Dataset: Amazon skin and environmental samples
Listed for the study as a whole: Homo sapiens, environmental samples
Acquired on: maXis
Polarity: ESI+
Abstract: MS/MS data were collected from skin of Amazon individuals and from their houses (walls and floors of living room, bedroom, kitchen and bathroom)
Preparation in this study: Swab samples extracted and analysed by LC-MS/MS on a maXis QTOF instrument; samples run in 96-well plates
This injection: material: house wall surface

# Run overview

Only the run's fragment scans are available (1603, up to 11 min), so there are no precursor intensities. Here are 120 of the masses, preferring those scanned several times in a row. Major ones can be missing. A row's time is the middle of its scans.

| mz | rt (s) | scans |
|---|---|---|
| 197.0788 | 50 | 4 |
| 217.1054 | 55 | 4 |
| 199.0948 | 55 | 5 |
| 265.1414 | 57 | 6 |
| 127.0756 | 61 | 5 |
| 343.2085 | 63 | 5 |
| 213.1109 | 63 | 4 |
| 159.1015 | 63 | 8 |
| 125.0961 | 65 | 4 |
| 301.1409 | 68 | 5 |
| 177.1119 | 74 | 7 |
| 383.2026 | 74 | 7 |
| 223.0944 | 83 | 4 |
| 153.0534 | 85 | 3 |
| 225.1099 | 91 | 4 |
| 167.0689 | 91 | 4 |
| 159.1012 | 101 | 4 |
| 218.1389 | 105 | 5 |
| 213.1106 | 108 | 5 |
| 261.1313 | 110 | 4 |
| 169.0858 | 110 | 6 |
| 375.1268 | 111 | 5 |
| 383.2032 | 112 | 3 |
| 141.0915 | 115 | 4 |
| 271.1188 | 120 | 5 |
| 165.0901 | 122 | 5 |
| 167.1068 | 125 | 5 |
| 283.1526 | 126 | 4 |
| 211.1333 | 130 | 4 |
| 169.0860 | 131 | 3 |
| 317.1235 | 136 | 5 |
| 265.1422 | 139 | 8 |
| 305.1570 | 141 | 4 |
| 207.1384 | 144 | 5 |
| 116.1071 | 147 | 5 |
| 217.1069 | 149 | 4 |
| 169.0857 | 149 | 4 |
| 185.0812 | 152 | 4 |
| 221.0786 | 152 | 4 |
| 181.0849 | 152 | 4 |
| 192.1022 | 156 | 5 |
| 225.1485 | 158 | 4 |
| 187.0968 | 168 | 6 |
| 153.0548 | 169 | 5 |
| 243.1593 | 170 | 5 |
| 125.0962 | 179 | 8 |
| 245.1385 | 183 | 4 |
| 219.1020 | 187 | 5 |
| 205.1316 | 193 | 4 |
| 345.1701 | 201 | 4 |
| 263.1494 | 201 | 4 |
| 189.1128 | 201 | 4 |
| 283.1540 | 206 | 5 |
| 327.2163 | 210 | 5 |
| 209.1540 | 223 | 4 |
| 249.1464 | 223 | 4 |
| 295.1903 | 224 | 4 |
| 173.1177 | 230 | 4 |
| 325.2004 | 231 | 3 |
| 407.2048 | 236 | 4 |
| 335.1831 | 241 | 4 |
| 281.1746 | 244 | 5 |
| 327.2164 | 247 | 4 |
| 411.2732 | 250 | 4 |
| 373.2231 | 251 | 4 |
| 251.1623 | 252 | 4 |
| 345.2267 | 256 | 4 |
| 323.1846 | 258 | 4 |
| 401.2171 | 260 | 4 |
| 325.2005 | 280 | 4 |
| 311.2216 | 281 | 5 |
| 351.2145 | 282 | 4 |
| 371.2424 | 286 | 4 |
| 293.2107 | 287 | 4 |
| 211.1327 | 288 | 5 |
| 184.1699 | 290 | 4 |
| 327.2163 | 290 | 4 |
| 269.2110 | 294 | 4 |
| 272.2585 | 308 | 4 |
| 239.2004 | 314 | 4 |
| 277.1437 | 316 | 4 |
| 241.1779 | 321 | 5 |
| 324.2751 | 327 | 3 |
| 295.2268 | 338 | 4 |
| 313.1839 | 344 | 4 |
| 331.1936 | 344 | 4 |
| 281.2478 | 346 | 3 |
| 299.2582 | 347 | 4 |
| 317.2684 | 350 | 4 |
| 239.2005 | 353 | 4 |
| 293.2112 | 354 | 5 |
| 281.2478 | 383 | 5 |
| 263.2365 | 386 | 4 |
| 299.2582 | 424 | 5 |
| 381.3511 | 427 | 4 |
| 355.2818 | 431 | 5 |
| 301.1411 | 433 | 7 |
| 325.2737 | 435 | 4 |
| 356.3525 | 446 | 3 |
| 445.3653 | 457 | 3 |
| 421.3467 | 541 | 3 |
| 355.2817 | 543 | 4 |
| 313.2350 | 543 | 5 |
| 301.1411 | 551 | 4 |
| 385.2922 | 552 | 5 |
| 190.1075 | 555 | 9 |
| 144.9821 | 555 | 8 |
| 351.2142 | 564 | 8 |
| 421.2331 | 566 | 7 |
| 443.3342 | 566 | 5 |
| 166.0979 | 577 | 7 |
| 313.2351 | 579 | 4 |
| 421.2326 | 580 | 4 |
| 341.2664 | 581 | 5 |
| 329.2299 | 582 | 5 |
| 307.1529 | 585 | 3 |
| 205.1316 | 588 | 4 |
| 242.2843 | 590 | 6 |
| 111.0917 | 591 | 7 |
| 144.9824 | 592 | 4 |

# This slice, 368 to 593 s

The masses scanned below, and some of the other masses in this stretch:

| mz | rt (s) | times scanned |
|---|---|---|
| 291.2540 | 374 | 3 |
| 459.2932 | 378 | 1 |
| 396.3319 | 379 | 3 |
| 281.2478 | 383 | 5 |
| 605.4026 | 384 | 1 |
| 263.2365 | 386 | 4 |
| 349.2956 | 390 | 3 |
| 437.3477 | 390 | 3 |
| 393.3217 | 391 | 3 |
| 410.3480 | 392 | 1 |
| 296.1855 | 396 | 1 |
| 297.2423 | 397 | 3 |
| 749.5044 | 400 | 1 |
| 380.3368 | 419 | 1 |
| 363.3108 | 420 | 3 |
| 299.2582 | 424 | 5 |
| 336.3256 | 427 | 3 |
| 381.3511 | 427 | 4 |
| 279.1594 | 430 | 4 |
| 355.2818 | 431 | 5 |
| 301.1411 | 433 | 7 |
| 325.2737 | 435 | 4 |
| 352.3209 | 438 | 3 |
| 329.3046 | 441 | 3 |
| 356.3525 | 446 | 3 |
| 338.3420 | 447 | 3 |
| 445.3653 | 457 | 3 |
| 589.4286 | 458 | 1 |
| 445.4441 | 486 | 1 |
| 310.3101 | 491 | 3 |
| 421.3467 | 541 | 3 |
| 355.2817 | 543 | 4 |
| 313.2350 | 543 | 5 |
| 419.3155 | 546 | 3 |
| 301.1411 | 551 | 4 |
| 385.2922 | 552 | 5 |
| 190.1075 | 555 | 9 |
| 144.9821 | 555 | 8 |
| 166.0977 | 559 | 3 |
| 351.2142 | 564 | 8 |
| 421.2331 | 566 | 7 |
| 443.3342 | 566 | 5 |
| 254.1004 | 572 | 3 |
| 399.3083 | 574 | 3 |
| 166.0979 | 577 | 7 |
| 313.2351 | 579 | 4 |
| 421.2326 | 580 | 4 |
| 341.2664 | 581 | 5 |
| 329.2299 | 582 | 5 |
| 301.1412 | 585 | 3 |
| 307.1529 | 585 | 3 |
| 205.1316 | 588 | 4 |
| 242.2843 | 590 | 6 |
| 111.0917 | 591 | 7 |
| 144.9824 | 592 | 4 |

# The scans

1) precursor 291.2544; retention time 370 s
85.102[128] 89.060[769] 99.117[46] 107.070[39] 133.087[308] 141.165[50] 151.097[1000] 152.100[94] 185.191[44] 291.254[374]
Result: Likely formula C16H34O4 ([M+H]+, ion C16H35O4+). Class: Organooxygen compounds.
Fragment ions:
m/z 85.102 C6H13+
m/z 99.117 C7H15+ (loss of C9H20O4)
m/z 141.165 C10H21+ (loss of C6H14O4)
m/z 151.097 C6H15O4+ (loss of C10H20)
m/z 185.191 C12H25O+ (loss of C4H10O3)
m/z 291.254 C16H35O4+ (precursor)

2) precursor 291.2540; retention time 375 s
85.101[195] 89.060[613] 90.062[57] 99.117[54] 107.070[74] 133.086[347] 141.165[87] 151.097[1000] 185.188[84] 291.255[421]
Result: Likely formula C16H34O4 ([M+H]+, ion C16H35O4+). Class: Organooxygen compounds.
Fragment ions:
m/z 85.101 C6H13+
m/z 99.117 C7H15+ (loss of C9H20O4)
m/z 107.070 C4H11O3+ (loss of C12H24O)
m/z 141.165 C10H21+ (loss of C6H14O4)
m/z 151.097 C6H15O4+ (loss of C10H20)
m/z 291.255 C16H35O4+ (precursor)

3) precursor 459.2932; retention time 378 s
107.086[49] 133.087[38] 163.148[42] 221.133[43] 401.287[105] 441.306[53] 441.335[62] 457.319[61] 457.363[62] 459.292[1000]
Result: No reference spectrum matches. No confident formula. By mass alone: 163.148 C12H19+, 107.086 C8H11+.

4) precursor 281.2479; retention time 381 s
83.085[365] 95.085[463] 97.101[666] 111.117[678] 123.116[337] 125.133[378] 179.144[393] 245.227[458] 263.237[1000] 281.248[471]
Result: The ion is C18H33O2+. Class: Fatty Acyls.
Fragment ions:
m/z 83.085 C6H11+ (loss of C12H22O2)
m/z 95.085 C7H11+ (loss of C11H22O2)
m/z 97.101 C7H13+ (loss of C11H20O2)
m/z 111.117 C8H15+ (loss of C10H18O2)
m/z 123.116 C9H15+ (loss of C9H18O2)
m/z 125.133 C9H17+ (loss of C9H16O2)
m/z 179.144 C12H19O+ (loss of C6H14O)
m/z 245.227 C18H29+ (loss of 2 H2O)
m/z 263.237 C18H31O+ (loss of H2O)
m/z 281.248 C18H33O2+ (precursor)

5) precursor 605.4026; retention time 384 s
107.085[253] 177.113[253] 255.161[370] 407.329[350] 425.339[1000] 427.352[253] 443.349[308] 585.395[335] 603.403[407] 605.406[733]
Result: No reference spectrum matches. No confident formula. Neutral losses: HF to 585.395, C6H10O5 to 443.349, C6H12O6 to 425.339. By mass alone: 107.085 C8H11+.

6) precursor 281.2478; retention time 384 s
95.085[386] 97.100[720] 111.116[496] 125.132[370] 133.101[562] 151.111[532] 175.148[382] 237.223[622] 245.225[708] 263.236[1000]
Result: The ion is C18H33O2+. Class: Fatty Acyls.
Fragment ions:
m/z 95.085 C7H11+ (loss of C11H22O2)
m/z 97.100 C7H13+ (loss of C11H20O2)
m/z 125.132 C9H17+ (loss of C9H16O2)
m/z 133.101 C10H13+
m/z 151.111 C10H15O+ (loss of C8H18O)
m/z 237.223 C16H29O+ (loss of C2H4O)
m/z 245.225 C18H29+ (loss of 2 H2O)
m/z 263.236 C18H31O+ (loss of H2O)

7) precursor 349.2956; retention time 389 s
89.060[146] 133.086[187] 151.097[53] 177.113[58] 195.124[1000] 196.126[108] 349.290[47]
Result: Likely formula C19H40O5 ([M+H]+, ion C19H41O5+). Class: Organooxygen compounds.
Fragment ions:
m/z 151.097 C6H15O4+ (loss of C13H26O)
m/z 195.124 C8H19O5+ (loss of C11H22)
Structure candidates for C19H40O5 [M+H]+, most likely first:
2-[2-[2-(2-undecoxyethoxy)ethoxy]ethoxy]ethanol, CCCCCCCCCCCOCCOCCOCCOCCO 7%
2-[2-[2-(2-undecan-2-yloxyethoxy)ethoxy]ethoxy]ethanol, CCCCCCCCCC(C)OCCOCCOCCOCCO 6%
other 87%

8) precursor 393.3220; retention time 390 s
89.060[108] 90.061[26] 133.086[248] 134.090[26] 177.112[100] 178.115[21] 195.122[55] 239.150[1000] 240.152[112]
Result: Likely formula C21H44O6 ([M+H]+, ion C21H45O6+). Class: Organooxygen compounds.
Fragment ions:
m/z 195.122 C8H19O5+ (loss of C13H26O)
m/z 239.150 C10H23O6+ (loss of C11H22)
Structure candidates for C21H44O6 [M+H]+, most likely first:
2-[2-[2-[2-(2-undecoxyethoxy)ethoxy]ethoxy]ethoxy]ethanol, CCCCCCCCCCCOCCOCCOCCOCCOCCO 18%
CCCCCCCCCC(C)OCCOCCOCCOCCOCCO 12%
other 70%

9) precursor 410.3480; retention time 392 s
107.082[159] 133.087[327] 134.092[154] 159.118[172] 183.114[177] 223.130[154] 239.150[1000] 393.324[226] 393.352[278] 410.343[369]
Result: Comes out with scan 8, and together they fit one molecule, C21H44O6, as [M+H]+ there and [M+NH4]+ here. [M+NH4]+ of C21H44O6; a weak lead is 2-[2-[2-[2-(2-undecoxyethoxy)ethoxy]ethoxy]ethoxy]ethanol, CCCCCCCCCCCOCCOCCOCCOCCOCCO or something close to it.

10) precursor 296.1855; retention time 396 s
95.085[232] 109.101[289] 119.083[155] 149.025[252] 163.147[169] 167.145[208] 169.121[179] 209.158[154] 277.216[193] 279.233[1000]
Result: Ion formula probably C16H26NO4+. Much of the strong signal is not assigned to this ion.

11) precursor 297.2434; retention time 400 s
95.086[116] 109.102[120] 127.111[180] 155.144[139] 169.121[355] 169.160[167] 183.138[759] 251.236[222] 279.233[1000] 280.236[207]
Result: The ion is C18H33O3+.
Fragment ions:
m/z 95.086 C7H11+
m/z 109.102 C8H13+ (loss of C10H20O3)
m/z 127.111 C8H15O+ (loss of C10H18O2)
m/z 155.144 C10H19O+ (loss of C8H14O2)
m/z 169.160 C11H21O+ (loss of C7H12O2)
m/z 183.138 C11H19O2+ (loss of C7H14O)
m/z 251.236 C17H31O+ (loss of CH2O2)
m/z 279.233 C18H31O2+ (loss of H2O)

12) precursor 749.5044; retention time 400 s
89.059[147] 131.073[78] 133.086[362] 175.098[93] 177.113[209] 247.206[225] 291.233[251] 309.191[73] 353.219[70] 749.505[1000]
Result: Likely formula C39H72O13 ([M+H]+, ion C39H73O13+).
Fragment ions:
m/z 133.086 C6H13O3+
m/z 177.113 C8H17O4+
m/z 247.206 C17H27O+
m/z 291.233 C19H31O2+
m/z 309.191 C14H29O7+
m/z 353.219 C16H33O8+
m/z 749.505 C39H73O13+ (precursor)
Structure candidates for C39H72O13 [M+H]+, most likely first:
CCCCCCCCCc1ccc(OCCOCCOCCOCCOCCOCCOCCOCCOCCOCCOCCOCCO)cc1 38%
CCCCCCC(C)(C)c1ccc(OCCOCCOCCOCCOCCOCCOCCOCCOCCOCCOCCOCCO)cc1 5%
CCC(C)CCC(CC)c1ccc(OCCOCCOCCOCCOCCOCCOCCOCCOCCOCCOCCOCCO)cc1 3%
other 54%

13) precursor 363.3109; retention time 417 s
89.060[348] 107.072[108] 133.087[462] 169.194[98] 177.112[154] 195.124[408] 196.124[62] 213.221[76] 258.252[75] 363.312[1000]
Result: The ion is C20H43O5+. Class: Organooxygen compounds.
Fragment ions:
m/z 169.194 C12H25+ (loss of C8H18O5)
m/z 195.124 C8H19O5+ (loss of C12H24)
m/z 213.221 C14H29O+ (loss of C6H14O4)
m/z 363.312 C20H43O5+ (precursor)

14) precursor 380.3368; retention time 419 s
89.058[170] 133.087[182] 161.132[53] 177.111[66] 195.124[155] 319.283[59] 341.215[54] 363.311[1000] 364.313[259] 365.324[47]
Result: [M+NH4]+ of C20H42O5; a weak lead is 3,6,9,12-Tetraoxatetracosan-1-ol, CCCCCCCCCCCCOCCOCCOCCOCCO or something close to it. This scan alone may not settle the call.
Fragment ions:
m/z 161.132 C12H17+
m/z 319.283 C18H39O4+ (loss of C2H7NO)
m/z 363.311 C20H43O5+ (loss of NH3)

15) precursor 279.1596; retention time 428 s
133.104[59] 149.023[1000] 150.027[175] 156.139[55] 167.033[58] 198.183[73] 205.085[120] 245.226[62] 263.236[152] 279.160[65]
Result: Likely formula C16H22O4 ([M+H]+, ion C16H23O4+). Class: Benzene and substituted derivatives.
Fragment ions:
m/z 149.023 C8H5O3+ (loss of C8H18O)
m/z 167.033 C8H7O4+ (loss of C8H16)
m/z 205.085 C12H13O3+ (loss of C4H10O)
m/z 279.160 C16H23O4+ (precursor)
Structure candidates for C16H22O4 [M+H]+, most likely first:
Dibutyl phthalate, CCCCOC(=O)c1ccccc1C(=O)OCCCC 9%
2-O-butan-2-yl 1-O-butyl benzene-1,2-dicarboxylate, CCCCOC(=O)c1ccccc1C(=O)OC(C)CC 4%
other 87%

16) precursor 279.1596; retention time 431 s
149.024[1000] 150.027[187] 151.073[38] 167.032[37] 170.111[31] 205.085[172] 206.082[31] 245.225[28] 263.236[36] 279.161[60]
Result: Likely formula C16H22O4 ([M+H]+, ion C16H23O4+). Class: Benzene and substituted derivatives.
Fragment ions:
m/z 149.024 C8H5O3+ (loss of C8H18O)
m/z 205.085 C12H13O3+ (loss of C4H10O)
m/z 279.161 C16H23O4+ (precursor)
Structure candidates for C16H22O4 [M+H]+, most likely first:
Dibutyl phthalate, CCCCOC(=O)c1ccccc1C(=O)OCCCC 19%
Diisobutyl phthalate, CC(C)COC(=O)c1ccccc1C(=O)OCC(C)C 10%
Octyl hydrogen phthalate, CCCCCCCCOC(=O)c1ccccc1C(=O)O 3%
other 68%

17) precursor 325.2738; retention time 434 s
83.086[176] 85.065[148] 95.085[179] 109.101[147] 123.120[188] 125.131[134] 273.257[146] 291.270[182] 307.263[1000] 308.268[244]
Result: The ion is C20H37O3+.
Fragment ions:
m/z 83.086 C6H11+
m/z 85.065 C5H9O+
m/z 95.085 C7H11+
m/z 109.101 C8H13+
m/z 307.263 C20H35O2+ (loss of H2O)

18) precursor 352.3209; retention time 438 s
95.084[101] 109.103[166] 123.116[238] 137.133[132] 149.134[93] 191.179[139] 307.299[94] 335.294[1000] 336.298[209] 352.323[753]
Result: The ion is C22H42NO2+.
Fragment ions:
m/z 123.116 C9H15+
m/z 137.133 C10H17+
m/z 191.179 C14H23+ (loss of C8H19NO2)
m/z 307.299 C21H39O+ (loss of CH3NO)
m/z 335.294 C22H39O2+ (loss of NH3)
m/z 352.323 C22H42NO2+ (precursor)

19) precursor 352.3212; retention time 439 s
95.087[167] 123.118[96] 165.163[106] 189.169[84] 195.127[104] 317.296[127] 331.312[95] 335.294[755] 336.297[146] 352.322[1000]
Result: The ion is C22H42NO2+.
Fragment ions:
m/z 123.118 C9H15+
m/z 165.163 C12H21+ (loss of C10H21NO2)
m/z 335.294 C22H39O2+ (loss of NH3)
m/z 352.322 C22H42NO2+ (precursor)

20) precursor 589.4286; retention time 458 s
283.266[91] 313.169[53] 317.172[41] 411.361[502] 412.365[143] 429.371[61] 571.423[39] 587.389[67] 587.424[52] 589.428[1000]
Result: Ion formula probably C30H62NaO9+. Another ion of the same compound would help confirm this.

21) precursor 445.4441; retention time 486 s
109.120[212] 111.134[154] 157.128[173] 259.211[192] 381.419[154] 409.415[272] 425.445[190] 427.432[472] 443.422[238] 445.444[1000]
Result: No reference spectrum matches. No confident formula. Neutral losses: H2O to 427.432.

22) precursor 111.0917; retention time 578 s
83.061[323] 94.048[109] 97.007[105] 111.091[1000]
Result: The ion is C6H11N2+.
Fragment ions:
m/z 83.061 C4H7N2+ (loss of C2H4)
m/z 111.091 C6H11N2+ (precursor)

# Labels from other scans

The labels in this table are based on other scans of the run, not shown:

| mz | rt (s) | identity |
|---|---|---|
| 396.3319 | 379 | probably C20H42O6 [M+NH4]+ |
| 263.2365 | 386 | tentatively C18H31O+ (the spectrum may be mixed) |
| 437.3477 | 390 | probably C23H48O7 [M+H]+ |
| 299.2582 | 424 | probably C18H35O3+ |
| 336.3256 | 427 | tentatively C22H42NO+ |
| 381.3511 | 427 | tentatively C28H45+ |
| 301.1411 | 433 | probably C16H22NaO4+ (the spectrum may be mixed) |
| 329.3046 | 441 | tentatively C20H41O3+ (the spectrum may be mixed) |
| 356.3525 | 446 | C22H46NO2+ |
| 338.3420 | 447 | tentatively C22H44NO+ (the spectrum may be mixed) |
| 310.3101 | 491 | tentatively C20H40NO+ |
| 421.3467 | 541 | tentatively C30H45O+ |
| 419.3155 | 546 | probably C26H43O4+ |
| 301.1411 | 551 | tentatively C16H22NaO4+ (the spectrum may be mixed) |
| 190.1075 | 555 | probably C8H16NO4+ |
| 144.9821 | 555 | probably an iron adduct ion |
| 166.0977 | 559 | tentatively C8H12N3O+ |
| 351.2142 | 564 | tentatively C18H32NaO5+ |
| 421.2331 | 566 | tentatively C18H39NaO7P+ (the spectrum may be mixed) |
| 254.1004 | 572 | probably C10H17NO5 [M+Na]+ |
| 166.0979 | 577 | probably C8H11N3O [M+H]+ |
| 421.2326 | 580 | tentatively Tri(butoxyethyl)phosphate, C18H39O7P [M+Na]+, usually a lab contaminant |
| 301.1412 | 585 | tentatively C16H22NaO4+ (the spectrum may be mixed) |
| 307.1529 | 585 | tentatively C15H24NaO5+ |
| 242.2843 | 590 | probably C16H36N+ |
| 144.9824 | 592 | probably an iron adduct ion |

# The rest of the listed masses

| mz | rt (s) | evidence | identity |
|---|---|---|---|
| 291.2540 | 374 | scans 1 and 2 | probably C16H34O4 [M+H]+ |
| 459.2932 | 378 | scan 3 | unknown |
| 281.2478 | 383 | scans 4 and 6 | C18H33O2+ |
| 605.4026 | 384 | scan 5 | unknown |
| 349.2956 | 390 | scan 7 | probably C19H40O5 [M+H]+ |
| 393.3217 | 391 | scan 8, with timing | probably [M+H]+ of the molecule that gives 410.3480 (C21H44O6), usually a lab contaminant |
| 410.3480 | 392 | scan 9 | tentatively 2-[2-[2-[2-(2-undecoxyethoxy)ethoxy]ethoxy]ethoxy]ethanol or an isomer, C21H44O6 [M+NH4]+, usually a lab contaminant |
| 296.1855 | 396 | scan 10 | tentatively C16H26NO4+ (the spectrum may be mixed) |
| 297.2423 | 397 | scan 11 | C18H33O3+ |
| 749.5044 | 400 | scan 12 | probably C39H72O13 [M+H]+ |
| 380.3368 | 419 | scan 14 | tentatively 3,6,9,12-Tetraoxatetracosan-1-ol or an isomer, C20H42O5 [M+NH4]+, usually a lab contaminant |
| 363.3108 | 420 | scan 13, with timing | probably [M+H]+ of the molecule that gives 380.3368 (tentatively 3,6,9,12-Tetraoxatetracosan-1-ol or an isomer), usually a lab contaminant |
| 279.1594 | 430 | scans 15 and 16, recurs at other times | probably C16H22O4 [M+H]+ (perhaps background, or a peak's tail) |
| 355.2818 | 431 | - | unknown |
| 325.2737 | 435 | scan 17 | C20H37O3+ |
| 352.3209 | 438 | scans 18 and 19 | C22H42NO2+ |
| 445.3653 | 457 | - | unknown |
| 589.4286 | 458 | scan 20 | tentatively C30H62NaO9+ |
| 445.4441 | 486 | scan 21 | unknown |
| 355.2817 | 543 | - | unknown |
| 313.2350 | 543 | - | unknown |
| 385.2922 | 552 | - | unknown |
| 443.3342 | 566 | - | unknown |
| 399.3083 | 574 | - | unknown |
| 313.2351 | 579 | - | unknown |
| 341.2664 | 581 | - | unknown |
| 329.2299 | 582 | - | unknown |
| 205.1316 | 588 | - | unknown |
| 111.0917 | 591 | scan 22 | C6H11N2+ |

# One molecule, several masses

- At 392 s, 2 masses probably come from one molecule, tentatively 2-[2-[2-[2-(2-undecoxyethoxy)ethoxy]ethoxy]ethoxy]ethanol or an isomer (C21H44O6), usually a lab contaminant: 410.3480 [M+NH4]+ and 393.3217 [M+H]+.
- At 419 s, 2 masses probably come from one molecule, tentatively 3,6,9,12-Tetraoxatetracosan-1-ol or an isomer (C20H42O5), usually a lab contaminant: 380.3368 [M+NH4]+ and 363.3108 [M+H]+.